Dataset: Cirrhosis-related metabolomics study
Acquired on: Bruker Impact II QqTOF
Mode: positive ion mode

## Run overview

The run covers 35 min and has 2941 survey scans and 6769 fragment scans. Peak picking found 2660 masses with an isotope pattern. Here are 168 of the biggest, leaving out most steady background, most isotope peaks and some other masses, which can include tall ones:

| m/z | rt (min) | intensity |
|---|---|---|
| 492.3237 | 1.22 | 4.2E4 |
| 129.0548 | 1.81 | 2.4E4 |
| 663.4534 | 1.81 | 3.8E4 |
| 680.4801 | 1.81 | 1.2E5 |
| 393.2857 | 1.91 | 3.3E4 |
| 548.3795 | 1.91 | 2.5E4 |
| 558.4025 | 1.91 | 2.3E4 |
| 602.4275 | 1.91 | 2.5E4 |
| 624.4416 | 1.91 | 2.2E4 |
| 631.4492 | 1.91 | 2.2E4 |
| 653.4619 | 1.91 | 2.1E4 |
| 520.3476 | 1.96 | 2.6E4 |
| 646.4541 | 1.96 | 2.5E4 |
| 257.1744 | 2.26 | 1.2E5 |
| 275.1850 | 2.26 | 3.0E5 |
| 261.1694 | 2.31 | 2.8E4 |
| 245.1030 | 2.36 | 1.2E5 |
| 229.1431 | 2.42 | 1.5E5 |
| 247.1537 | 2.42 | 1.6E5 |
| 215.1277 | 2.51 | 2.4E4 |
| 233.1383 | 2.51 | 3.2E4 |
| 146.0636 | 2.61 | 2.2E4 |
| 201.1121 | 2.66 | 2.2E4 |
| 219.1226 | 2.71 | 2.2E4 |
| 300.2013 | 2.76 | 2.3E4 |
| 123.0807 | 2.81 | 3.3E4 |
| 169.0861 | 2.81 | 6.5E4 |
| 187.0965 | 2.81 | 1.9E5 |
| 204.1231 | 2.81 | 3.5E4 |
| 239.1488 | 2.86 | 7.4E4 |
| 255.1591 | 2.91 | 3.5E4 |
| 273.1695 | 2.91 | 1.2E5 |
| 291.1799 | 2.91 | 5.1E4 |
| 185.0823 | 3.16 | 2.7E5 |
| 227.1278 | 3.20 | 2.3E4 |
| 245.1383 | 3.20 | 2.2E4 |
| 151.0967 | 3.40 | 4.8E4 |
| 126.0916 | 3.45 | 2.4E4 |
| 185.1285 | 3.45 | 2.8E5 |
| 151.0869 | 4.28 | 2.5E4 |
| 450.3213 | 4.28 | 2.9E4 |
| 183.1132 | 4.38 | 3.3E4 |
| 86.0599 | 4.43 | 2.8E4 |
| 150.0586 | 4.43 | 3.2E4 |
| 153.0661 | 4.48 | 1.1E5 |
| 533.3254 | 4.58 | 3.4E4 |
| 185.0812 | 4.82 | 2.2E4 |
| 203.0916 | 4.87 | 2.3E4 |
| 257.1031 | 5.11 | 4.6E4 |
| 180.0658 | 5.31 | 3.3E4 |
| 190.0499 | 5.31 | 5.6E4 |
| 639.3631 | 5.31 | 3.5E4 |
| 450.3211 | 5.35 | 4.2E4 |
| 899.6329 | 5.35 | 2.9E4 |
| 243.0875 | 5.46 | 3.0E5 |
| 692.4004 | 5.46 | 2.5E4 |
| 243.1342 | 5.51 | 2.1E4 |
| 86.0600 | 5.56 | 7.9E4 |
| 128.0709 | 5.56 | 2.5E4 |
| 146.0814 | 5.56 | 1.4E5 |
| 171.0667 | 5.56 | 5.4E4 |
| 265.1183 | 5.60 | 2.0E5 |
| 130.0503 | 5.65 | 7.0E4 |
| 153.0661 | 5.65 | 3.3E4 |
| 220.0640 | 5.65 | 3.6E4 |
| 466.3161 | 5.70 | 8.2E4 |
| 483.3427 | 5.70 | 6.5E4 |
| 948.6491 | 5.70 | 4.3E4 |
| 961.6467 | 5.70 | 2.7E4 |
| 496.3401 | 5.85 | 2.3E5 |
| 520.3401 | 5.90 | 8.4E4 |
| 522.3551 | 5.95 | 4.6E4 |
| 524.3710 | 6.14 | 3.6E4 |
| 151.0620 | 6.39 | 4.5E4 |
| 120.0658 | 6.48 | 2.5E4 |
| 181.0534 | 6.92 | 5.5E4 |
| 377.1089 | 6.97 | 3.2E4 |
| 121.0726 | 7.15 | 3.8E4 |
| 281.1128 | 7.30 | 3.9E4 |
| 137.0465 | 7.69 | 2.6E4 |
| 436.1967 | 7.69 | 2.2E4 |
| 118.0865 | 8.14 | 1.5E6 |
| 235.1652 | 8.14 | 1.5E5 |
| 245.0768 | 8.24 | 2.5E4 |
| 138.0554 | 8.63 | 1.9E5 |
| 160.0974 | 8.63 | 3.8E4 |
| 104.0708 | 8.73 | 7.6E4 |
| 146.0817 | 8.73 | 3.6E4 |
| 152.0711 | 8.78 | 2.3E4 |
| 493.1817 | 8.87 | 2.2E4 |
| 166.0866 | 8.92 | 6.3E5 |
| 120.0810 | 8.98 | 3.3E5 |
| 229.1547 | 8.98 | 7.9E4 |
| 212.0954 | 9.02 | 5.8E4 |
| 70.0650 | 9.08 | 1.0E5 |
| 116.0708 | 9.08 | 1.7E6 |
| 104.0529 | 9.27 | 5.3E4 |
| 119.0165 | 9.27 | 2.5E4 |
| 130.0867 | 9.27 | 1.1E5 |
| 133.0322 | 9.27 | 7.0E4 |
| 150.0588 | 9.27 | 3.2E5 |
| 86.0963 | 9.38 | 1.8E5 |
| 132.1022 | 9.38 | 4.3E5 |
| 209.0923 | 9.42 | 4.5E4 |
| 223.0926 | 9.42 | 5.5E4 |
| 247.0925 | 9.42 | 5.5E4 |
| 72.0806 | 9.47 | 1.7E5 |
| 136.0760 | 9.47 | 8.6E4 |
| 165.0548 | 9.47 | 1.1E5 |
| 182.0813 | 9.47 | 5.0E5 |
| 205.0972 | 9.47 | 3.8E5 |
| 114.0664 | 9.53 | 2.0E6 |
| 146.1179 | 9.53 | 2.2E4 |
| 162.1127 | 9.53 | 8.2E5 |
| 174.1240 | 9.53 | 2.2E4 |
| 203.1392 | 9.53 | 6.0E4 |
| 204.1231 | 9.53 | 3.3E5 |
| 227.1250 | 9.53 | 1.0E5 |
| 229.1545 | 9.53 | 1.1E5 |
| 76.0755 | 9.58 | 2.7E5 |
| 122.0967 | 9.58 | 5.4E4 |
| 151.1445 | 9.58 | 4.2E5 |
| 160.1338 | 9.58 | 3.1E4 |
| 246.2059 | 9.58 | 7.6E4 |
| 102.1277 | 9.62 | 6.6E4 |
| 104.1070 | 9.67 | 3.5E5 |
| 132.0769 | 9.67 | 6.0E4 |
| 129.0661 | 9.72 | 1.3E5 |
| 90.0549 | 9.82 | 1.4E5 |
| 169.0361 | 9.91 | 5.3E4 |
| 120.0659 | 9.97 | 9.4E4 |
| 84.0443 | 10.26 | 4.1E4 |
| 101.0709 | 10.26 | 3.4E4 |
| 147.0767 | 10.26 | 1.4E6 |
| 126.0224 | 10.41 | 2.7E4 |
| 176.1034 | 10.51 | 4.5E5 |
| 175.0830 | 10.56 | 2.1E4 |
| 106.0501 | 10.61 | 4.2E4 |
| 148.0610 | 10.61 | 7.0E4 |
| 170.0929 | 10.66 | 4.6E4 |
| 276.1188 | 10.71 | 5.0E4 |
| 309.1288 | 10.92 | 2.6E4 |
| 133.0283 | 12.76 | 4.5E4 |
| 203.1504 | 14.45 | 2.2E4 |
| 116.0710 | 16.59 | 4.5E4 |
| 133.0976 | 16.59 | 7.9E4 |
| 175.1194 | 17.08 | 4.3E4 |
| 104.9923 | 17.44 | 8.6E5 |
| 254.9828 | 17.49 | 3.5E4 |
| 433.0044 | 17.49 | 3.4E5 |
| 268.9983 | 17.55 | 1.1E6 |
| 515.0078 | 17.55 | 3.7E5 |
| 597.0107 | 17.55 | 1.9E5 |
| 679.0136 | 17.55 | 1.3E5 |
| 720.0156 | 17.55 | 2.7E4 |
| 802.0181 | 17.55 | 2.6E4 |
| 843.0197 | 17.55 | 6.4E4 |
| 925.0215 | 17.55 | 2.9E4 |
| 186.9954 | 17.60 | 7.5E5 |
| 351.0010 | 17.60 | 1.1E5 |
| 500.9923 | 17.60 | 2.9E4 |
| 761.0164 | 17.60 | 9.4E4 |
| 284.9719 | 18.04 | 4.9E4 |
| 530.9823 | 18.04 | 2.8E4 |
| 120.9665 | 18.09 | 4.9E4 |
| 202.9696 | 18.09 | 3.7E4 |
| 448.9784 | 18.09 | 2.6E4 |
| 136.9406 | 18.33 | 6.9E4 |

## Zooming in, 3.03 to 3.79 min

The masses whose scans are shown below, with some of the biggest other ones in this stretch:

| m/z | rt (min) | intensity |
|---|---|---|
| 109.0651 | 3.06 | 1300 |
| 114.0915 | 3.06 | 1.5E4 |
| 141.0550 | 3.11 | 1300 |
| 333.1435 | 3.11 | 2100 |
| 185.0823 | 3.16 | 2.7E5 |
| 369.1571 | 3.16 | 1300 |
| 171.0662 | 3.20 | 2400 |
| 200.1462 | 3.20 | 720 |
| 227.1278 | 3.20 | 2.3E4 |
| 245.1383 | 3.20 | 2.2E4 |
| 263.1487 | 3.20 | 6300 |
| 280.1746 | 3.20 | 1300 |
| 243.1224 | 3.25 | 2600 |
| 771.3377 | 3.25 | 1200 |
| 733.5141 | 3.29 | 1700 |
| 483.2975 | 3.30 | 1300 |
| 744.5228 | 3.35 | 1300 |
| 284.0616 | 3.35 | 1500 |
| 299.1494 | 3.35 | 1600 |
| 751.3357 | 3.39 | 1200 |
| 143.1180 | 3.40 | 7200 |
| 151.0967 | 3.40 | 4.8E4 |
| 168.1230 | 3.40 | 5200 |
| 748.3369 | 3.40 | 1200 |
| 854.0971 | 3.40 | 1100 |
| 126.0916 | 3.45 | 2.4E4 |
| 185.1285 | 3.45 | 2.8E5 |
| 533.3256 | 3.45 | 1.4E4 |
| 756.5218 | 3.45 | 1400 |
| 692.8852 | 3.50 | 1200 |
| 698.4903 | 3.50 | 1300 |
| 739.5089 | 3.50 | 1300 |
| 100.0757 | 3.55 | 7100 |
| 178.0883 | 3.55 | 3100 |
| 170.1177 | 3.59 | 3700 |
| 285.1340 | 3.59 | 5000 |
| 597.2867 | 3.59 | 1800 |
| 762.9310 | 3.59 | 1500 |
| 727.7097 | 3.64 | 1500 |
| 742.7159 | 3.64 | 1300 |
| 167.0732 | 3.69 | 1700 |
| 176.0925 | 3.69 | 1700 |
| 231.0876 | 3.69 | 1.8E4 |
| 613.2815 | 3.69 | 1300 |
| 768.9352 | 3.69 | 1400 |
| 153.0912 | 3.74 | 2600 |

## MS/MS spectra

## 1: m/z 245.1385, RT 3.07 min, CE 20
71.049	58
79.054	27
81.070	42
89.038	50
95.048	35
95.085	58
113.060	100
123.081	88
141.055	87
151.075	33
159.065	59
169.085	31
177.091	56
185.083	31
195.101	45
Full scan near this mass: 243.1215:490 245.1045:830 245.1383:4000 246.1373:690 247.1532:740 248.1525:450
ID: Likely formula C12H22O6 ([M+H-H2O]+, ion C12H21O5+). Another ion of the same compound would help confirm this. Confidence 0.86.
Peaks:
- 195.101: C11H15O3+
- 185.083: C9H13O4+
- 177.091: C11H13O2+
- 169.085: C9H13O3+
- 159.065: C7H11O4+
- 151.075: C9H11O2+
- 141.055: C7H9O3+
- 123.081: C8H11O+
- 113.060: C6H9O2+
- 95.085: C7H11+
- 95.048: C6H7O+
- 89.038: C7H5+
- 81.070: C6H9+
- 79.054: C6H7+
- 71.049: C4H7O+

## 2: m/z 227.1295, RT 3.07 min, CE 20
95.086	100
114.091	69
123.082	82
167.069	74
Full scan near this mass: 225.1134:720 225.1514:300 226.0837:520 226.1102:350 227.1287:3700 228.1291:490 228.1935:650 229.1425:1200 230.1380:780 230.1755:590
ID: Comes out with scan 1, and together they fit one molecule, C12H22O6, as [M+H-H2O]+ there and [M+H-2H2O]+ here. That would make the ion C12H19O4+.
Peaks:
- 167.069: C9H11O3+
- 123.082: C8H11O+
- 95.086: C7H11+

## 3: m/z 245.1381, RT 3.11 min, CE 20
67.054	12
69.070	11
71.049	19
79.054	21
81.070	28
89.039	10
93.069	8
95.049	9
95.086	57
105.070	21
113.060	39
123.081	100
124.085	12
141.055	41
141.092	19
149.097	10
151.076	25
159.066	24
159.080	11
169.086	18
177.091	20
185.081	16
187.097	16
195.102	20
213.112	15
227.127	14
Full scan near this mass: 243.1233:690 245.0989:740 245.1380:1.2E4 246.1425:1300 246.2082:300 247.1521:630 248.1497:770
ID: Composition C12H21O5+; not identified further. Confidence 1.00.
Peaks:
- 227.127: C12H19O4+
- 213.112: C11H17O4+
- 195.102: C11H15O3+
- 187.097: C9H15O4+
- 185.081: C9H13O4+
- 177.091: C11H13O2+
- 169.086: C9H13O3+
- 159.080: C11H11O+
- 159.066: C7H11O4+
- 151.076: C9H11O2+
- 149.097: C10H13O+
- 141.092: C8H13O2+
- 141.055: C7H9O3+
- 123.081: C8H11O+
- 113.060: C6H9O2+
- 105.070: C8H9+
- 95.086: C7H11+
- 95.049: C6H7O+
- 93.069: C7H9+
- 89.039: C7H5+
- 81.070: C6H9+
- 79.054: C6H7+
- 71.049: C4H7O+
- 69.070: C5H9+
- 67.054: C5H7+

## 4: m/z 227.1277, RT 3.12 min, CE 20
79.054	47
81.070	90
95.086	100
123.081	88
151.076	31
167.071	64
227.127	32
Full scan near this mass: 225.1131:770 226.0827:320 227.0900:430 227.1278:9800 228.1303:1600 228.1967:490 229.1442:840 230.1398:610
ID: Appears at about the same time as scan 1, and the two masses fit one molecule, C12H22O6, as [M+H-H2O]+ there and [M+H-2H2O]+ here. That would make the ion C12H19O4+.
Peaks:
- 227.127: C12H19O4+ precursor
- 167.071: C9H11O3+
- 151.076: C9H11O2+
- 123.081: C8H11O+
- 95.086: C7H11+
- 81.070: C6H9+
- 79.054: C6H7+

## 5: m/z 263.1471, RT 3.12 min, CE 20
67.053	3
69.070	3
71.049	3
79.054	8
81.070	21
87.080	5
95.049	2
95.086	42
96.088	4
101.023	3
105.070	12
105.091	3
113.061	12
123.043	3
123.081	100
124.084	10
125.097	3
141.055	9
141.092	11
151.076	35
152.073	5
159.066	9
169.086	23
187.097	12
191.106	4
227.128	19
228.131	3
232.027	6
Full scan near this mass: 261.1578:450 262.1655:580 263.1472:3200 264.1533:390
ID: Likely formula C12H22O6 ([M+H]+, ion C12H23O6+). Confidence 0.97.
Peaks:
- 227.128: C12H19O4+
- 187.097: C9H15O4+
- 169.086: C9H13O3+
- 159.066: C7H11O4+
- 151.076: C9H11O2+
- 141.092: C8H13O2+
- 141.055: C7H9O3+
- 123.081: C8H11O+
- 113.061: C6H9O2+
- 105.070: C8H9+
- 95.086: C7H11+
- 87.080: C5H11O+
- 81.070: C6H9+
- 79.054: C6H7+

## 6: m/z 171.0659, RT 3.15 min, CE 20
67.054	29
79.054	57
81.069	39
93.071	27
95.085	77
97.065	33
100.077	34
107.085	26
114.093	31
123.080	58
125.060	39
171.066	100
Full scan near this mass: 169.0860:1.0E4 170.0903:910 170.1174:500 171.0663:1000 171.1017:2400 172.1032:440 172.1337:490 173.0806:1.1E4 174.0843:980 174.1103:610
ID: Tentative composition C8H11O4+. Confidence 0.70. The spectrum may be mixed.
Peaks:
- 171.066: C8H11O4+ precursor
- 125.060: C7H9O2+
- 97.065: C6H9O+
- 93.071: C7H9+
- 81.069: C6H9+
- 79.054: C6H7+
- 67.054: C5H7+

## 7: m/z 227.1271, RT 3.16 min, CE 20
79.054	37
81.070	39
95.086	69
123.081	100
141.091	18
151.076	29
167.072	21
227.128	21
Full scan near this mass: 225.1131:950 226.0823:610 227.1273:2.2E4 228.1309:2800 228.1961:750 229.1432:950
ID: Appears at about the same time as scan 1, and together they fit one molecule, C12H22O6, as [M+H-H2O]+ there and [M+H-2H2O]+ here. So this ion is probably C12H19O4+.
Peaks:
- 227.128: C12H19O4+ precursor
- 167.072: C9H11O3+
- 151.076: C9H11O2+
- 141.091: C8H13O2+
- 123.081: C8H11O+
- 95.086: C7H11+
- 81.070: C6H9+
- 79.054: C6H7+

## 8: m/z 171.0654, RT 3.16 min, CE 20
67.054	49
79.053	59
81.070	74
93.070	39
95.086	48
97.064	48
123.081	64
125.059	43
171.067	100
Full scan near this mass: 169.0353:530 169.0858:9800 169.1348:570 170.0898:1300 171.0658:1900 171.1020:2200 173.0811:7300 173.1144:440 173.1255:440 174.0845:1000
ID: Tentative composition C8H11O4+. Confidence 0.70. The spectrum may be mixed.
Peaks:
- 171.067: C8H11O4+ precursor
- 125.059: C7H9O2+
- 97.064: C6H9O+
- 93.070: C7H9+
- 81.070: C6H9+
- 79.053: C6H7+
- 67.054: C5H7+

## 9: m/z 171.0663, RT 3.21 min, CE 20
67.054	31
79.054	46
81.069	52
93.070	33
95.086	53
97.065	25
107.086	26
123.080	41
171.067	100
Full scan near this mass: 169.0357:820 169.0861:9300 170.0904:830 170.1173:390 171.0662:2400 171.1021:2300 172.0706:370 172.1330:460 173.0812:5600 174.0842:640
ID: Tentative composition C8H11O4+. Confidence 0.70.
Peaks:
- 171.067: C8H11O4+ precursor
- 97.065: C6H9O+
- 93.070: C7H9+
- 81.069: C6H9+
- 79.054: C6H7+
- 67.054: C5H7+

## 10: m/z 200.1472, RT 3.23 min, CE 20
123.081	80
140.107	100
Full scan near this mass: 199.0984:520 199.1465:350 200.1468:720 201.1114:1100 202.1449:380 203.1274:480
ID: Tentative composition C10H19N2O2+. What was isolated is the M+1 isotope of that ion. Confidence 0.62.

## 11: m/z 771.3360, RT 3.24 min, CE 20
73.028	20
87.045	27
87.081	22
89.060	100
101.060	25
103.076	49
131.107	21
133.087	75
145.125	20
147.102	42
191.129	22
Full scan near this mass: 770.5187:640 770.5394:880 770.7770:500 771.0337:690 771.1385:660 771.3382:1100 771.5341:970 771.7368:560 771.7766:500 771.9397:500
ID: Small ions: 89.060 C4H9O2+, 87.045 C4H7O2+, 73.028 C3H5O2+. Commonly read as 89.060 (polyethylene glycol unit), though other structures fit. The spectrum may be mixed.

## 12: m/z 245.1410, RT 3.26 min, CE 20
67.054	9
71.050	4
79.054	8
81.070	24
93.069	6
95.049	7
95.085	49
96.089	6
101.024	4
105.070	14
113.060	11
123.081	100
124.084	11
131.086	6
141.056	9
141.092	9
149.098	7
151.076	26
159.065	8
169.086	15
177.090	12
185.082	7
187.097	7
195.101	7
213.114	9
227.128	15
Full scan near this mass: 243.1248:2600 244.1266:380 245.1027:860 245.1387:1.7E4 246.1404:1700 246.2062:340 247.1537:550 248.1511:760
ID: Tentative composition C12H21O5+. Another ion of the same compound would help confirm this. Confidence 0.61.
Peaks:
- 227.128: C12H19O4+
- 213.114: C11H17O4+
- 195.101: C11H15O3+
- 187.097: C9H15O4+
- 185.082: C9H13O4+
- 177.090: C11H13O2+
- 169.086: C9H13O3+
- 159.065: C7H11O4+
- 151.076: C9H11O2+
- 149.098: C10H13O+
- 141.092: C8H13O2+
- 141.056: C7H9O3+
- 131.086: C10H11+
- 123.081: C8H11O+
- 113.060: C6H9O2+
- 105.070: C8H9+
- 101.024: C4H5O3+
- 95.085: C7H11+
- 95.049: C6H7O+
- 93.069: C7H9+
- 81.070: C6H9+
- 79.054: C6H7+
- 71.050: C4H7O+
- 67.054: C5H7+

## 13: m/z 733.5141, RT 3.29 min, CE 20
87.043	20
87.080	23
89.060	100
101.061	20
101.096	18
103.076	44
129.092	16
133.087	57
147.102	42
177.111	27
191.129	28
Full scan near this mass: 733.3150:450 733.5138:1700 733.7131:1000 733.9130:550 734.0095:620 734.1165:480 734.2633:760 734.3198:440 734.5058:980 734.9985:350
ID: Small ions: 89.060 C4H9O2+, 87.043 C4H7O2+. Commonly read as 89.060 (polyethylene glycol unit), though other structures fit. Formula candidates: C39H73O12+, score 0.10. The spectrum may be mixed.

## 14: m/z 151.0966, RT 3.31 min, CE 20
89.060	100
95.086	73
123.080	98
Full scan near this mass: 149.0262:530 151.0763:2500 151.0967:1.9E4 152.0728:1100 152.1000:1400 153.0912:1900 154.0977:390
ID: [M+H]+ of C6H14O4, probably Triethylene glycol, OCCOCCOCCO. Some main peaks are unassigned, so the spectrum may be mixed.

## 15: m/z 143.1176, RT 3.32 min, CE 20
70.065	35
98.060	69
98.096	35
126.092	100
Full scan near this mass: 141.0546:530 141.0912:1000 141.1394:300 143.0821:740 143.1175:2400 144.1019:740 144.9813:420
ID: [M+H]+ of C7H14N2O, probably 1-(3-aminopropyl)pyrrolidin-2-one, NCCCN1CCCC1=O. Confidence 0.75. Class: Pyrrolidines.
Chance of each structure for C7H14N2O [M+H]+:
- 75% 1-(3-aminopropyl)pyrrolidin-2-one, NCCCN1CCCC1=O
- 25% none of these
Peaks:
- 126.092: C7H12NO+
- 98.096: C6H12N+
- 98.060: C5H8NO+
- 70.065: C4H8N+ pyrrolinium (proline/pyrrolidine immonium)

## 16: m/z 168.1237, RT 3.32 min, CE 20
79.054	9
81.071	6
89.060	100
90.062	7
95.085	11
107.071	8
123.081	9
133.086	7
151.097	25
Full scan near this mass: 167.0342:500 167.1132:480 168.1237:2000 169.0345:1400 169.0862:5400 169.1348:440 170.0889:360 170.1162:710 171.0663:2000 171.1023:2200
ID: Appears at about the same time as scan 14, and the two masses fit one molecule, C6H14O4, as [M+H]+ there and [M+NH4]+ here. [M+NH4]+ of C6H14O4, probably Triethylene glycol, OCCOCCOCCO. Confidence 0.78. Class: Organooxygen compounds.
Chance of each structure for C6H14O4 [M+NH4]+:
- 78% Triethylene glycol, OCCOCCOCCO
- 22% none of these
Peaks:
- 151.097: C6H15O4+
- 133.086: C6H13O3+
- 107.071: C4H11O3+ from *OCCOCCO
- 89.060: C4H9O2+ from *CCOCCO
- 79.054: C6H7+

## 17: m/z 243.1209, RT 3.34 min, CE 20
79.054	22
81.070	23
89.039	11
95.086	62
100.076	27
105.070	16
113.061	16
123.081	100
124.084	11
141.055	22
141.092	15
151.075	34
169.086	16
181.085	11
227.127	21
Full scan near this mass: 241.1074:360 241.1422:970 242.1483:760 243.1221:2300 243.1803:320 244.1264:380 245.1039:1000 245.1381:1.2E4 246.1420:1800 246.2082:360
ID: Composition C12H19O5+; not identified further. Confidence 0.99.
Peaks:
- 181.085: C10H13O3+
- 169.086: C9H13O3+
- 151.075: C9H11O2+
- 141.092: C8H13O2+
- 141.055: C7H9O3+
- 123.081: C8H11O+
- 113.061: C6H9O2+
- 105.070: C8H9+
- 95.086: C7H11+
- 89.039: C7H5+
- 81.070: C6H9+
- 79.054: C6H7+

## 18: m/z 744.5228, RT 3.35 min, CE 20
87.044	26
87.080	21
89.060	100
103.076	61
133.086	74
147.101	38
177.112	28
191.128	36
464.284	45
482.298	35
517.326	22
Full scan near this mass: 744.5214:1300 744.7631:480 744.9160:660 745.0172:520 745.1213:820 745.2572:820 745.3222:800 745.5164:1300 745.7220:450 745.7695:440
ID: Small ions: 89.060 C4H9O2+, 87.044 C4H7O2+. Commonly read as 89.060 (polyethylene glycol unit), though other structures fit. Formula candidates: C40H74NO11+, score 0.18. The spectrum may be mixed.

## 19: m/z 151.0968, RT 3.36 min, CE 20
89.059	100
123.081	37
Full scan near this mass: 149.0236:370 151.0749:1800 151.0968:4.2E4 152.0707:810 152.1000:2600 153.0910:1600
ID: [M+H]+ of C6H14O4, probably Triethylene glycol, OCCOCCOCCO. Confidence 0.80. Class: Organooxygen compounds.
Chance of each structure for C6H14O4 [M+H]+:
- 80% Triethylene glycol, OCCOCCOCCO
- 20% none of these
Peaks:
- 89.059: C4H9O2+ from *CCOCCO

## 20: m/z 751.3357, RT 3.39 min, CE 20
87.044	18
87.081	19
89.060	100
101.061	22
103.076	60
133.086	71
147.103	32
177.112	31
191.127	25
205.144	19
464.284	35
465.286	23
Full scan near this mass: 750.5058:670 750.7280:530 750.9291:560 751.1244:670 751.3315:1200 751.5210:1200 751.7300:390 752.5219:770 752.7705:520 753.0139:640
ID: Small ions: 89.060 C4H9O2+, 87.044 C4H7O2+. Commonly read as 89.060 (polyethylene glycol unit), though other structures fit. The spectrum may be mixed.

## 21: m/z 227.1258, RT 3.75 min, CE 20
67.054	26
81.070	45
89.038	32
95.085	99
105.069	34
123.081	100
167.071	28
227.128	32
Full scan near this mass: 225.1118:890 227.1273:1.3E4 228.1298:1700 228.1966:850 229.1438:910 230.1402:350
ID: This mass peaks at the same time as that of scan 1, and together they fit one molecule, C12H22O6, as [M+H-H2O]+ there and [M+H-2H2O]+ here. So this ion is probably C12H19O4+.
Peaks:
- 227.128: C12H19O4+ precursor
- 167.071: C9H11O3+
- 123.081: C8H11O+
- 105.069: C8H9+
- 95.085: C7H11+
- 89.038: C7H5+
- 81.070: C6H9+
- 67.054: C5H7+

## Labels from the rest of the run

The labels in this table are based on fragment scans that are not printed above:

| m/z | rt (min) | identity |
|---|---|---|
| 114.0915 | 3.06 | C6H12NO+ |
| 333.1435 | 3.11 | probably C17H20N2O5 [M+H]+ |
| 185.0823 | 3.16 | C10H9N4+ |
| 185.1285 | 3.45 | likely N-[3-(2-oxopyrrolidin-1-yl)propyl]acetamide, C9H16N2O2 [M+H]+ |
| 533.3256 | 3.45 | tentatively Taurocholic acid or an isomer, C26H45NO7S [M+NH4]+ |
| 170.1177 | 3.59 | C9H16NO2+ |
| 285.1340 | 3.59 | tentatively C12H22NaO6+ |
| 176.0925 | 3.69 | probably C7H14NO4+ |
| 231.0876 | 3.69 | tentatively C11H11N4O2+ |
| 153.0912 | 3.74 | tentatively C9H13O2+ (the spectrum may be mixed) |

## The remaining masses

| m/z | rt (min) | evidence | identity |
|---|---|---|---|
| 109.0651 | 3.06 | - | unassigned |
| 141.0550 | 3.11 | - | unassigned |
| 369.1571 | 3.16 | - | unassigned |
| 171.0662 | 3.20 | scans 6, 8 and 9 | tentatively C8H11O4+ (the spectrum may be mixed) |
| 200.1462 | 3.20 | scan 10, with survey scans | probably an isotope peak of 198.1501 |
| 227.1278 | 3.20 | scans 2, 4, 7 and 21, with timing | probably [M+H-2H2O]+ of the molecule that gives 263.1487 (C12H22O6) |
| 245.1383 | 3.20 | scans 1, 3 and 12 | probably C12H22O6 [M+H-H2O]+, in a PEG-type series, so probably a contaminant |
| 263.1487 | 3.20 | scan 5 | probably C12H22O6 [M+H]+ |
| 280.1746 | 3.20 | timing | probably [M+NH4]+ of the molecule that gives 263.1487 (C12H22O6) |
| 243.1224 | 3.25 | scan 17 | C12H19O5+ |
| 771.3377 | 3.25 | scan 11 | unassigned |
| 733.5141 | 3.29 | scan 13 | unassigned |
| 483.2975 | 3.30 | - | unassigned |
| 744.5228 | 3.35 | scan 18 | unassigned |
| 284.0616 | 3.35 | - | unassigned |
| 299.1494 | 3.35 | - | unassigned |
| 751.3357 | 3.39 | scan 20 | unassigned |
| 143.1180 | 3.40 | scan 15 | likely 1-(3-aminopropyl)pyrrolidin-2-one, C7H14N2O [M+H]+ |
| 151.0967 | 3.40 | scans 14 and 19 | likely Triethylene glycol, C6H14O4 [M+H]+ (the spectrum may be mixed), usually a lab contaminant |
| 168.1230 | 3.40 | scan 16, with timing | probably [M+NH4]+ of the molecule that gives 151.0967 (likely Triethylene glycol), usually a lab contaminant |
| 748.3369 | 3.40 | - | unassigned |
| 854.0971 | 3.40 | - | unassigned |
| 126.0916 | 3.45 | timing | probably [M+H-NH3]+ of the molecule that gives 143.1180 (likely 1-(3-aminopropyl)pyrrolidin-2-one) |
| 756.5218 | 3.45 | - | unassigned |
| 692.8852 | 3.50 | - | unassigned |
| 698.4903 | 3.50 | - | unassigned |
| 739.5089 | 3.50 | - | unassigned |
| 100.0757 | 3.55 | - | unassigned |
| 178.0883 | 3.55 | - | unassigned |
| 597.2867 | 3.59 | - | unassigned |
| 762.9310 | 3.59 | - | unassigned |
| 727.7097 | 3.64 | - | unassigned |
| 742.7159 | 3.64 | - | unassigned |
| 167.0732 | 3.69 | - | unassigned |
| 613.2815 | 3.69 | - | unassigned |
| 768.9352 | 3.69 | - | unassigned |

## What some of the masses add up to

- At 3.20 min, 3 masses probably come from one molecule, C12H22O6: 263.1487 [M+H]+, 280.1746 [M+NH4]+ and 227.1278 [M+H-2H2O]+.
- At 3.40 min, 2 masses probably come from one molecule, likely Triethylene glycol (C6H14O4), usually a lab contaminant: 151.0967 [M+H]+ and 168.1230 [M+NH4]+.
- At 3.40 min, 2 masses probably come from one molecule, likely 1-(3-aminopropyl)pyrrolidin-2-one (C7H14N2O): 143.1180 [M+H]+ and 126.0916 [M+H-NH3]+.